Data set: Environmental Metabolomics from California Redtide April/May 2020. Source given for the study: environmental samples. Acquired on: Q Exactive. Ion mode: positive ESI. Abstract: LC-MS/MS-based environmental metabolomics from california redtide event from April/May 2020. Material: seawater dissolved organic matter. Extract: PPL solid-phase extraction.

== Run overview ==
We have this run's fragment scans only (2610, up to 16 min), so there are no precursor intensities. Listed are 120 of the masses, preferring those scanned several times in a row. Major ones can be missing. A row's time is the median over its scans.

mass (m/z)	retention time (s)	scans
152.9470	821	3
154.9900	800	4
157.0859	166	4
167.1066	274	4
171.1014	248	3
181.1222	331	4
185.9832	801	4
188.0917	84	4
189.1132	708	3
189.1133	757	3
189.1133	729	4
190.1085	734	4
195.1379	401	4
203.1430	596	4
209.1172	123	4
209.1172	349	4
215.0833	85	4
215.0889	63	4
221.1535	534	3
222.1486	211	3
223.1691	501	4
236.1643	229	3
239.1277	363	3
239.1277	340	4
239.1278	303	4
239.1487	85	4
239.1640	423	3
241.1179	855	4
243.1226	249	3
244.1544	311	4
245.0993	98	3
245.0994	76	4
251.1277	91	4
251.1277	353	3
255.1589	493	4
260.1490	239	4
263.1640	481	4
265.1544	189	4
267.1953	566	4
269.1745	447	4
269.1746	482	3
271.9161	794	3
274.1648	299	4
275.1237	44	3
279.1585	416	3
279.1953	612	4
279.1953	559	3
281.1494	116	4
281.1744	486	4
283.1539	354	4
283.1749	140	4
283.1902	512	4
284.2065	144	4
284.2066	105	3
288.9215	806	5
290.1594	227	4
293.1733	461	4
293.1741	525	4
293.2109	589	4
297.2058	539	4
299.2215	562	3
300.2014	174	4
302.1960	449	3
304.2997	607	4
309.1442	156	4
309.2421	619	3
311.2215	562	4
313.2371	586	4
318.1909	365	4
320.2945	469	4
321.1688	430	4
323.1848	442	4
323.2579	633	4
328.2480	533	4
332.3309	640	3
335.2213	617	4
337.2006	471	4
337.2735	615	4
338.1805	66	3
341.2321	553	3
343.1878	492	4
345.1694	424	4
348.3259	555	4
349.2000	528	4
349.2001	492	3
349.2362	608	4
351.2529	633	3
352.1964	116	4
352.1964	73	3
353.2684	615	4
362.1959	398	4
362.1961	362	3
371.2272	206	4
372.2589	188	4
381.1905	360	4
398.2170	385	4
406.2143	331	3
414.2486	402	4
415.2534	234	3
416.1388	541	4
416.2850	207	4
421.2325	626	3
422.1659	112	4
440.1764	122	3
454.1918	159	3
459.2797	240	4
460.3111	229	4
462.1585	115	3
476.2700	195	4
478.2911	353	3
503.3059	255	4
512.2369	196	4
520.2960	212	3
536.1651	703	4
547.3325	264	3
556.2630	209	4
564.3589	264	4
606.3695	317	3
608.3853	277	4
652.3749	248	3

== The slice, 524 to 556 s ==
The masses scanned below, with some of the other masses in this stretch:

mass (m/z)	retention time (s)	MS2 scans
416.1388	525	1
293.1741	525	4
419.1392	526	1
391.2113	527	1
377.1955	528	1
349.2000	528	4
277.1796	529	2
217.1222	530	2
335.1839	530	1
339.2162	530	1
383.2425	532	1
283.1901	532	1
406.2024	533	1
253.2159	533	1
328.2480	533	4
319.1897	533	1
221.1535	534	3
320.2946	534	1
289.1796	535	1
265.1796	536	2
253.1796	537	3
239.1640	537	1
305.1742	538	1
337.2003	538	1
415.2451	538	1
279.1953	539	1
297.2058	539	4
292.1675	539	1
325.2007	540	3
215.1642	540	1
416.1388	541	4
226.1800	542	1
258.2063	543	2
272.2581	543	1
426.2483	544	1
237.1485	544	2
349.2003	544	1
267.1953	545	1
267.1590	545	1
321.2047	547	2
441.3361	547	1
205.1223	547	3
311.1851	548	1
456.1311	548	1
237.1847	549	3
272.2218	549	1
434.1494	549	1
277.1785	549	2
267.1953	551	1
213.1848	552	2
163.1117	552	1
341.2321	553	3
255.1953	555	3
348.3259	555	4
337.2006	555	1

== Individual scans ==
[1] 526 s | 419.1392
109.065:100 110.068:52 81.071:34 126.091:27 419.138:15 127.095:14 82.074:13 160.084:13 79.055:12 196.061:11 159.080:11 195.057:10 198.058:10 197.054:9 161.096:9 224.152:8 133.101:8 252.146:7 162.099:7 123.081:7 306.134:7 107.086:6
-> Fragments with one fitting formula: 159.080 C11H11O+, 126.091 C7H12NO+, 109.065 C7H9O+, 107.086 C8H11+, 81.071 C6H9+, 79.055 C6H7+.

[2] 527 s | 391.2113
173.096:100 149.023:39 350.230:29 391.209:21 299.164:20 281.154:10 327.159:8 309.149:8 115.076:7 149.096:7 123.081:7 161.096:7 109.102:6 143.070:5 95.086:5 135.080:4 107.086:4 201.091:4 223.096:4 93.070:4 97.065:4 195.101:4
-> The ion is C22H31O6+.
Peak assignments: 391.209 = precursor; 309.149 = C20H21O3+; 299.164 = C19H23O3+ (loss of C3H8O3); 281.154 = C19H21O2+; 201.091 = C13H13O2+; 173.096 = C12H13O+; 161.096 = C11H13O+; 149.096 = C10H13O+; 149.023 = C8H5O3+; 143.070 = C7H11O3+; 115.076 = C6H11O2+; 109.102 = C8H13+; 107.086 = C8H11+; 95.086 = C7H11+

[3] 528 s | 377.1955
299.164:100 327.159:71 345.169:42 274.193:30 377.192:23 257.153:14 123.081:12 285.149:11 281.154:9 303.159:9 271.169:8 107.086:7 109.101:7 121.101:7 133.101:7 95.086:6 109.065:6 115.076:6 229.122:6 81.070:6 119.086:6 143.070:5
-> C21H29O6+; most likely C21H28O6 as [M+H]+. No structure assigned.

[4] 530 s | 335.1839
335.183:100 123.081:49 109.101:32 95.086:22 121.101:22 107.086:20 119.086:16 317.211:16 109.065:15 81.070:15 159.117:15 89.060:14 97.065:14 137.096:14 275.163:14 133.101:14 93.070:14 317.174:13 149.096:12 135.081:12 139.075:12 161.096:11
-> C17H28NaO5+; most likely C17H28O5 as [M+Na]+. No structure assigned.
Peak assignments: 335.183 = precursor; 317.174 = C17H26NaO4+ (loss of H2O); 275.163 = C15H24NaO3+ (loss of C2H4O2); 161.096 = C11H13O+; 159.117 = C12H15+; 149.096 = C10H13O+; 139.075 = C8H11O2+; 119.086 = C9H11+; 109.101 = C8H13+; 109.065 = C7H9O+; 107.086 = C8H11+; 97.065 = C6H9O+; 95.086 = C7H11+; 93.070 = C7H9+; 81.070 = C6H9+

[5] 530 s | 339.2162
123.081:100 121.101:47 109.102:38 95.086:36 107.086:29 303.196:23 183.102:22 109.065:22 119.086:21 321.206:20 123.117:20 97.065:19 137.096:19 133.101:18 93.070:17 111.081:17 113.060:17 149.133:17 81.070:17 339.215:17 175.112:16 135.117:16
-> The ion is C19H31O5+.
Peak assignments: 339.215 = precursor; 303.196 = C19H27O3+ (loss of 2 H2O); 183.102 = C10H15O3+; 175.112 = C12H15O+; 149.133 = C11H17+; 135.117 = C10H15+; 123.117 = C9H15+; 119.086 = C9H11+; 113.060 = C6H9O2+; 111.081 = C7H11O+; 109.102 = C8H13+; 109.065 = C7H9O+; 107.086 = C8H11+; 97.065 = C6H9O+; 95.086 = C7H11+; 93.070 = C7H9+; 81.070 = C6H9+

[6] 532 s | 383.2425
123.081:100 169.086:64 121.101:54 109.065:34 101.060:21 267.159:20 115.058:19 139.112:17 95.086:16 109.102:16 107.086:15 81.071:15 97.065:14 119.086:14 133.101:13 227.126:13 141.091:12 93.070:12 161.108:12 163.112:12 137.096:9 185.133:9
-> C21H35O6+; most likely C21H34O6 as [M+H]+. No structure assigned.
Peak assignments: 267.159 = C15H23O4+; 185.133 = C14H17+; 169.086 = C9H13O3+; 163.112 = C11H15O+; 141.091 = C8H13O2+; 139.112 = C9H15O+; 119.086 = C9H11+; 109.102 = C8H13+; 109.065 = C7H9O+; 107.086 = C8H11+; 101.060 = C5H9O2+; 97.065 = C6H9O+; 95.086 = C7H11+; 93.070 = C7H9+; 81.071 = C6H9+

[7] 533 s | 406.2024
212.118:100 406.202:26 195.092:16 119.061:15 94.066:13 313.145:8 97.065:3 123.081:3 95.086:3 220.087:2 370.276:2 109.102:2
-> The ion is C26H24N5+.
Peak assignments: 406.202 = precursor; 313.145 = C20H17N4+ (loss of C6H7N); 212.118 = C13H14N3+; 195.092 = C13H11N2+; 119.061 = C7H7N2+; 94.066 = C6H8N+

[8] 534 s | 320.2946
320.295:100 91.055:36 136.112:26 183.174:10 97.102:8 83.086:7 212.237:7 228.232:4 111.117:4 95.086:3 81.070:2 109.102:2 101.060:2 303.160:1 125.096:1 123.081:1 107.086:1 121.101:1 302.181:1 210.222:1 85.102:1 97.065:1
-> The ion is C21H38NO+. Likely class: Benzene and substituted derivatives.
Peak assignments: 320.295 = precursor; 228.232 = C14H30NO+ (loss of C7H8); 212.237 = C14H30N+; 183.174 = C12H23O+; 136.112 = C9H14N+; 111.117 = C8H15+; 109.102 = C8H13+; 97.102 = C7H13+; 95.086 = C7H11+; 91.055 = C7H7+; 83.086 = C6H11+; 81.070 = C6H9+

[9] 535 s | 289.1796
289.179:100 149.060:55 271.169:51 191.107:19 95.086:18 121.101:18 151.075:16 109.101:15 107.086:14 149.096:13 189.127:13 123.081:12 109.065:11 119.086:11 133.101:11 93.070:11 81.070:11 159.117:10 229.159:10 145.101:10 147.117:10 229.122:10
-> Mass differences fit H2O to 271.169, C2H4O2 to 229.159. Fragments with one fitting formula: 159.117 C12H15+, 147.117 C11H15+, 119.086 C9H11+, 109.101 C8H13+, 109.065 C7H9O+, 107.086 C8H11+, 95.086 C7H11+, 93.070 C7H9+, 81.070 C6H9+.

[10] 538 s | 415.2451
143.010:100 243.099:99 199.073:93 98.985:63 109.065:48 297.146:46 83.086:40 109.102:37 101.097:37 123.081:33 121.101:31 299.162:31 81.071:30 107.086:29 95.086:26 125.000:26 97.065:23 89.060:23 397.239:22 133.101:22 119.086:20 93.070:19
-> Tentatively bis(2-butoxyethyl) 2-(3-hydroxybutoxy)ethyl phosphate, CCCCOCCOP(=O)(OCCOCCCC)OCCOCCC(C)O (C18H39O8P, [M+H]+).
Structure candidates for C18H39O8P [M+H]+, most likely first: bis(2-butoxyethyl) 2-(3-hydroxybutoxy)ethyl phosphate, CCCCOCCOP(=O)(OCCOCCCC)OCCOCCC(C)O (0.55); bis(2-butoxyethyl) 2-(4-hydroxybutoxy)ethyl phosphate, CCCCOCCOP(=O)(OCCOCCCC)OCCOCCCCO (0.10); bis(2-butoxyethyl) 2-(1-hydroxybutoxy)ethyl phosphate, CCCCOCCOP(=O)(OCCOCCCC)OCCOC(O)CCC (0.05); bis(2-butoxyethyl) 2-(2-hydroxybutoxy)ethyl phosphate, CCCCOCCOP(=O)(OCCOCCCC)OCCOCC(O)CC (in silico) (0.04); none of these (0.26)
Peak assignments: 299.162 = C12H28O6P+; 297.146 = C12H26O6P+; 243.099 = C8H20O6P+; 199.073 = C6H16O5P+; 143.010 = C2H8O5P+; 125.000 = C2H6O4P+; 119.086 = C9H11+; 109.102 = C8H13+; 109.065 = C7H9O+; 107.086 = C8H11+; 101.097 = C6H13O+; 98.985 = H4O4P+; 97.065 = C6H9O+; 95.086 = C7H11+; 93.070 = C7H9+; 89.060 = C4H9O2+; 83.086 = C6H11+; 81.071 = C6H9+

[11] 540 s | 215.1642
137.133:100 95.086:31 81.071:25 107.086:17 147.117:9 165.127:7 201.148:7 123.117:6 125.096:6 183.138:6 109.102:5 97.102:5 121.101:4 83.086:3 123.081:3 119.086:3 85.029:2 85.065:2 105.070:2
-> C12H23O3+; most likely C12H22O3 as [M+H]+. No structure assigned.
Peak assignments: 201.148 = C11H21O3+ (loss of CH2); 183.138 = C11H19O2+ (loss of CH4O); 165.127 = C11H17O+; 147.117 = C11H15+; 137.133 = C10H17+ (loss of C2H6O3); 125.096 = C8H13O+ (loss of C4H10O2); 123.117 = C9H15+ (loss of C3H8O3); 109.102 = C8H13+; 107.086 = C8H11+; 97.102 = C7H13+; 95.086 = C7H11+; 81.071 = C6H9+

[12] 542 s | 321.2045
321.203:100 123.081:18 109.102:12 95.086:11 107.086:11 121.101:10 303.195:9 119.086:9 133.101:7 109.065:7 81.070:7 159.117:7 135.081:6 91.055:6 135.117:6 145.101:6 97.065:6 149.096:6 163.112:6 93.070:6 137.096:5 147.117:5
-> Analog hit: Dihydroartemisinin | CC1CCC2C(C)C(O)OC3OC4(C)CCC1C32OO4 | [M+H-H2O]+ | delta +54.0470 | +C4H6. Ion formula C19H29O4+. The formula is firmer than the structure.
Peak assignments: 321.203 = precursor; 163.112 = C11H15O+; 159.117 = C12H15+; 149.096 = C10H13O+; 147.117 = C11H15+; 135.117 = C10H15+; 119.086 = C9H11+; 109.102 = C8H13+; 109.065 = C7H9O+; 107.086 = C8H11+; 97.065 = C6H9O+; 95.086 = C7H11+; 93.070 = C7H9+; 91.055 = C7H7+; 81.070 = C6H9+

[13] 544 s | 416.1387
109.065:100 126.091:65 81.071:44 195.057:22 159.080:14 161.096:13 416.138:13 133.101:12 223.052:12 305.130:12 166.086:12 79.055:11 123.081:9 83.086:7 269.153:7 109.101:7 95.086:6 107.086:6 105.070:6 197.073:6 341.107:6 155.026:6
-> Best ion formula, uncertain: C20H28Cl2NO4+.
Peak assignments: 416.138 = precursor; 305.130 = C18H22ClO2+; 223.052 = C12H12ClO2+; 197.073 = C11H14ClO+; 195.057 = C11H12ClO+; 166.086 = C9H12NO2+; 161.096 = C11H13O+; 159.080 = C11H11O+; 155.026 = C8H8ClO+; 126.091 = C7H12NO+; 109.101 = C8H13+; 109.065 = C7H9O+; 107.086 = C8H11+; 105.070 = C8H9+; 95.086 = C7H11+; 83.086 = C6H11+; 81.071 = C6H9+; 79.055 = C6H7+

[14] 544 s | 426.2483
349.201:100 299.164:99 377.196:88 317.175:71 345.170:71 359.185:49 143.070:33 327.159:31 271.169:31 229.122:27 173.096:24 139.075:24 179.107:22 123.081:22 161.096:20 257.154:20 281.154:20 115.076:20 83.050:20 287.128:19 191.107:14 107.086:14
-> C22H36NO7+; most likely C22H32O7 as [M+NH4]+. No structure assigned.
Peak assignments: 377.196 = C21H29O6+; 359.185 = C21H27O5+; 345.170 = C20H25O5+; 327.159 = C20H23O4+; 317.175 = C19H25O4+; 281.154 = C19H21O2+; 229.122 = C15H17O2+; 191.107 = C12H15O2+; 179.107 = C11H15O2+; 173.096 = C12H13O+; 161.096 = C11H13O+; 143.070 = C7H11O3+; 139.075 = C8H11O2+; 115.076 = C6H11O2+; 107.086 = C8H11+; 83.050 = C5H7O+

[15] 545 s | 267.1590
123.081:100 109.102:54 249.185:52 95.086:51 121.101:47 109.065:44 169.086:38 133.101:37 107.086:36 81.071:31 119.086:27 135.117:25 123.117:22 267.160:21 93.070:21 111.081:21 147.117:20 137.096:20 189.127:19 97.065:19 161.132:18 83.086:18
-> The ion is C15H23O4+.
Peak assignments: 267.160 = precursor; 189.127 = C13H17O+ (loss of C2H6O3); 169.086 = C9H13O3+ (loss of C6H10O); 161.132 = C12H17+; 147.117 = C11H15+; 135.117 = C10H15+; 123.117 = C9H15+; 119.086 = C9H11+; 111.081 = C7H11O+; 109.102 = C8H13+; 109.065 = C7H9O+; 107.086 = C8H11+; 97.065 = C6H9O+; 95.086 = C7H11+; 93.070 = C7H9+; 83.086 = C6H11+; 81.071 = C6H9+

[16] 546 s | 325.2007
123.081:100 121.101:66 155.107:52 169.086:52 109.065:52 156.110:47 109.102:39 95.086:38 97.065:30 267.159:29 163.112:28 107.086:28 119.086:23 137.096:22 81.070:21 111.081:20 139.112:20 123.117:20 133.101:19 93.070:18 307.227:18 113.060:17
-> The ion is C18H29O5+.
Peak assignments: 267.159 = C15H23O4+ (loss of C3H6O); 169.086 = C9H13O3+; 163.112 = C11H15O+; 155.107 = C9H15O2+; 139.112 = C9H15O+; 123.117 = C9H15+; 119.086 = C9H11+; 113.060 = C6H9O2+; 111.081 = C7H11O+; 109.102 = C8H13+; 109.065 = C7H9O+; 107.086 = C8H11+; 97.065 = C6H9O+; 95.086 = C7H11+; 93.070 = C7H9+; 81.070 = C6H9+

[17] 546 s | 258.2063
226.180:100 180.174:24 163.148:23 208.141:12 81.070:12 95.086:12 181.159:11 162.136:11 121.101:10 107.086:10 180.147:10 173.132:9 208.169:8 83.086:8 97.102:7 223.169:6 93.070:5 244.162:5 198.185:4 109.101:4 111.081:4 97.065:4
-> C14H28NO3+; most likely C14H27NO3 as [M+H]+. No structure assigned. Likely class: Fatty Acyls.
Structure candidates for C14H27NO3 [M+H]+, most likely first: COC(=O)CCCCCCCCCCCC(N)=O (in silico) (0.09); 14-amino-14-oxotetradecanoic acid, NC(=O)CCCCCCCCCCCCC(=O)O (in silico) (0.03); none of these (0.88)
Peak assignments: 226.180 = C13H24NO2+ (loss of CH4O); 223.169 = C14H23O2+ (loss of H2O + NH3); 208.169 = C13H22NO+; 198.185 = C12H24NO+ (loss of C2H4O2); 181.159 = C12H21O+ (loss of C2H7NO2); 180.174 = C12H22N+ (loss of C2H6O3); 173.132 = C13H17+; 163.148 = C12H19+; 111.081 = C7H11O+; 109.101 = C8H13+; 107.086 = C8H11+; 97.102 = C7H13+; 95.086 = C7H11+; 93.070 = C7H9+; 83.086 = C6H11+; 81.070 = C6H9+

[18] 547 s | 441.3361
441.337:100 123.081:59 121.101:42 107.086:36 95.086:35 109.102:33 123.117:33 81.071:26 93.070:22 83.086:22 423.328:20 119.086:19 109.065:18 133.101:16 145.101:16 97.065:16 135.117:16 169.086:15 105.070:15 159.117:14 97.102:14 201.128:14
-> The ion is C29H45O3+.
Peak assignments: 441.337 = precursor; 423.328 = C29H43O2+ (loss of H2O); 201.128 = C14H17O+; 169.086 = C9H13O3+; 159.117 = C12H15+; 135.117 = C10H15+; 123.117 = C9H15+; 119.086 = C9H11+; 109.102 = C8H13+; 109.065 = C7H9O+; 107.086 = C8H11+; 105.070 = C8H9+; 97.102 = C7H13+; 97.065 = C6H9O+; 95.086 = C7H11+; 93.070 = C7H9+; 83.086 = C6H11+; 81.071 = C6H9+

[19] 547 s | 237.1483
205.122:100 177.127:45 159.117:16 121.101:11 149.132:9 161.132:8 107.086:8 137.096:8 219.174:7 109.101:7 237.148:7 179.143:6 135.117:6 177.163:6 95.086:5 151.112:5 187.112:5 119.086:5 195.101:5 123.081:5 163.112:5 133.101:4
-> The ion is C14H21O3+.
Peak assignments: 237.148 = precursor; 205.122 = C13H17O2+ (loss of CH4O); 195.101 = C11H15O3+ (loss of C3H6); 187.112 = C13H15O+; 179.143 = C12H19O+ (loss of C2H2O2); 177.127 = C12H17O+ (loss of C2H4O2); 163.112 = C11H15O+ (loss of C3H6O2); 161.132 = C12H17+ (loss of C2H4O3); 159.117 = C12H15+ (loss of C2H6O3); 151.112 = C10H15O+ (loss of C4H6O2); 149.132 = C11H17+ (loss of C3H4O3); 135.117 = C10H15+; 119.086 = C9H11+; 109.101 = C8H13+; 107.086 = C8H11+; 95.086 = C7H11+

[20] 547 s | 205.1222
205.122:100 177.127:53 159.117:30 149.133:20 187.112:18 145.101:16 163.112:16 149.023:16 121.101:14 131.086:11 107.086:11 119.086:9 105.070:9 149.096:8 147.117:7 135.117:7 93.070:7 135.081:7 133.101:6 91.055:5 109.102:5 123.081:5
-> The ion is C13H17O2+.
Peak assignments: 205.122 = precursor; 187.112 = C13H15O+ (loss of H2O); 177.127 = C12H17O+ (loss of CO); 163.112 = C11H15O+ (loss of C2H2O); 159.117 = C12H15+ (loss of CH2O2); 149.133 = C11H17+ (loss of C2O2); 149.096 = C10H13O+ (loss of C3H4O); 147.117 = C11H15+ (loss of C2H2O2); 135.117 = C10H15+ (loss of C3H2O2); 131.086 = C10H11+ (loss of C3H6O2); 119.086 = C9H11+ (loss of C4H6O2); 109.102 = C8H13+ (loss of C5H4O2); 107.086 = C8H11+ (loss of C5H6O2); 105.070 = C8H9+; 93.070 = C7H9+; 91.055 = C7H7+

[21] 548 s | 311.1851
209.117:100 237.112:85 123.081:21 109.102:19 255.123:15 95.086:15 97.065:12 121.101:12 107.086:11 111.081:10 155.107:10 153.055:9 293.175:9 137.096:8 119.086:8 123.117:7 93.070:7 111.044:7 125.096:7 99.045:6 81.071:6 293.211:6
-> Best ion formula, uncertain: C17H27O5+.
Peak assignments: 293.175 = C17H25O4+ (loss of H2O); 255.123 = C13H19O5+ (loss of C4H8); 237.112 = C13H17O4+ (loss of C4H10O); 209.117 = C12H17O3+; 155.107 = C9H15O2+; 153.055 = C8H9O3+; 125.096 = C8H13O+; 123.117 = C9H15+; 119.086 = C9H11+; 111.081 = C7H11O+; 111.044 = C6H7O2+; 109.102 = C8H13+; 107.086 = C8H11+; 99.045 = C5H7O2+; 97.065 = C6H9O+; 95.086 = C7H11+; 93.070 = C7H9+; 81.071 = C6H9+

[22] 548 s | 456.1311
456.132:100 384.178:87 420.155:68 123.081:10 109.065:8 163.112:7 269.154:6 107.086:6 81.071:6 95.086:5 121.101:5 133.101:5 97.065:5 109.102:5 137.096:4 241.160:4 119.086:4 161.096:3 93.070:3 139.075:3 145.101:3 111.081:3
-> C20H29Cl2NNaO5+; most likely C20H29Cl2NO5 as [M+Na]+. No structure assigned.

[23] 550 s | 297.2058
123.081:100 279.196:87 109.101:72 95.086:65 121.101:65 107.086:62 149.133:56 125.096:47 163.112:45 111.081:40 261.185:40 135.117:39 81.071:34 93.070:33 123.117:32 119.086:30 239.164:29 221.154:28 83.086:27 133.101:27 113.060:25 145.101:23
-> The ion is C17H29O4+.
Peak assignments: 279.196 = C17H27O3+ (loss of H2O); 261.185 = C17H25O2+ (loss of 2 H2O); 239.164 = C14H23O3+ (loss of C3H6O); 221.154 = C14H21O2+ (loss of C3H8O2); 163.112 = C11H15O+; 149.133 = C11H17+; 135.117 = C10H15+; 125.096 = C8H13O+; 123.117 = C9H15+; 119.086 = C9H11+; 113.060 = C6H9O2+; 111.081 = C7H11O+; 109.101 = C8H13+; 107.086 = C8H11+; 95.086 = C7H11+; 93.070 = C7H9+; 83.086 = C6H11+; 81.071 = C6H9+

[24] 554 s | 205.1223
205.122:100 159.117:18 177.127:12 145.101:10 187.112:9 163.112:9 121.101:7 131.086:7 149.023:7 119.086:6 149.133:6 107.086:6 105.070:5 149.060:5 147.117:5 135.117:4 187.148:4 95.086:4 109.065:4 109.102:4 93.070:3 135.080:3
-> The ion is C13H17O2+.
Peak assignments: 205.122 = precursor; 187.112 = C13H15O+ (loss of H2O); 177.127 = C12H17O+ (loss of CO); 163.112 = C11H15O+ (loss of C2H2O); 159.117 = C12H15+ (loss of CH2O2); 149.133 = C11H17+ (loss of C2O2); 149.060 = C9H9O2+ (loss of C4H8); 147.117 = C11H15+ (loss of C2H2O2); 135.117 = C10H15+ (loss of C3H2O2); 131.086 = C10H11+ (loss of C3H6O2); 119.086 = C9H11+ (loss of C4H6O2); 109.102 = C8H13+ (loss of C5H4O2); 109.065 = C7H9O+ (loss of C6H8O); 107.086 = C8H11+ (loss of C5H6O2); 105.070 = C8H9+; 95.086 = C7H11+; 93.070 = C7H9+

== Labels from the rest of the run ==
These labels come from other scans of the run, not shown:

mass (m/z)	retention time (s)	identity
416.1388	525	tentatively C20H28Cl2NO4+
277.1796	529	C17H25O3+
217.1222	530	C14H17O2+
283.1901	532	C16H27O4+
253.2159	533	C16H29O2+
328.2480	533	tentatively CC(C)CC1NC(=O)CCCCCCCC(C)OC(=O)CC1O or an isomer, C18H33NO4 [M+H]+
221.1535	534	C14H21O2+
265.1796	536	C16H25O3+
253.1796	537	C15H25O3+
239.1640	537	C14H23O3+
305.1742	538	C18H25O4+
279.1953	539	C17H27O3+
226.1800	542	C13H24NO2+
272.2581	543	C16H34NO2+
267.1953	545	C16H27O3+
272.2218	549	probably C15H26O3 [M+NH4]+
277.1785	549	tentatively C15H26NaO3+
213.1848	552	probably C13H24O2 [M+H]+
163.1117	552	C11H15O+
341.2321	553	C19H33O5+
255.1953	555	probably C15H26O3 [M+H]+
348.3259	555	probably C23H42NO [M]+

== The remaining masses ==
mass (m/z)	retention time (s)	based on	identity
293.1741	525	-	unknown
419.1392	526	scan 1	unknown
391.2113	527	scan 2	C22H31O6+
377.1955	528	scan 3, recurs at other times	probably C21H28O6 [M+H]+ (perhaps background, or a peak's tail)
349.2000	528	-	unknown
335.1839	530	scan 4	probably C17H28O5 [M+Na]+
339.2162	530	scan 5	C19H31O5+
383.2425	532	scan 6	probably C21H34O6 [M+H]+
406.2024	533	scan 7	C26H24N5+
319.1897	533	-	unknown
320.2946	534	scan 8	C21H38NO+
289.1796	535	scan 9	unknown
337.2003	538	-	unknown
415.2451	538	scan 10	tentatively bis(2-butoxyethyl) 2-(3-hydroxybutoxy)ethyl phosphate, C18H39O8P [M+H]+, usually a lab contaminant
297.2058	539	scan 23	C17H29O4+
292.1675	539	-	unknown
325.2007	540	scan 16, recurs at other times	C18H29O5+ (perhaps background, or a peak's tail)
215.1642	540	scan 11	probably C12H22O3 [M+H]+
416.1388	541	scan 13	tentatively C20H28Cl2NO4+
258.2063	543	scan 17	probably C14H27NO3 [M+H]+
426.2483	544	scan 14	probably C22H32O7 [M+NH4]+
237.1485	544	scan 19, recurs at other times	C14H21O3+ (perhaps background, or a peak's tail)
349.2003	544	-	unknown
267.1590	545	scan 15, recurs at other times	C15H23O4+ (perhaps background, or a peak's tail)
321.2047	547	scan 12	C19H29O4+
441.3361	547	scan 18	C29H45O3+
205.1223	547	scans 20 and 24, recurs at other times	C13H17O2+ (perhaps background, or a peak's tail)
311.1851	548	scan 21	tentatively C17H27O5+
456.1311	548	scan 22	probably C20H29Cl2NO5 [M+Na]+
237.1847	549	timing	probably [M+H-H2O]+ of the molecule that gives 272.2218 (C15H26O3)
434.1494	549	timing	probably [M+H]+ of the molecule that gives 456.1311 (C20H29Cl2NO5)
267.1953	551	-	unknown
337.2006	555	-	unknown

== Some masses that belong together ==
- At 548 s, 2 masses probably come from one molecule, C20H29Cl2NO5: 456.1311 [M+Na]+ and 434.1494 [M+H]+.
- At 549 s, 2 masses probably come from one molecule, C15H26O3: 272.2218 [M+NH4]+ and 237.1847 [M+H-H2O]+.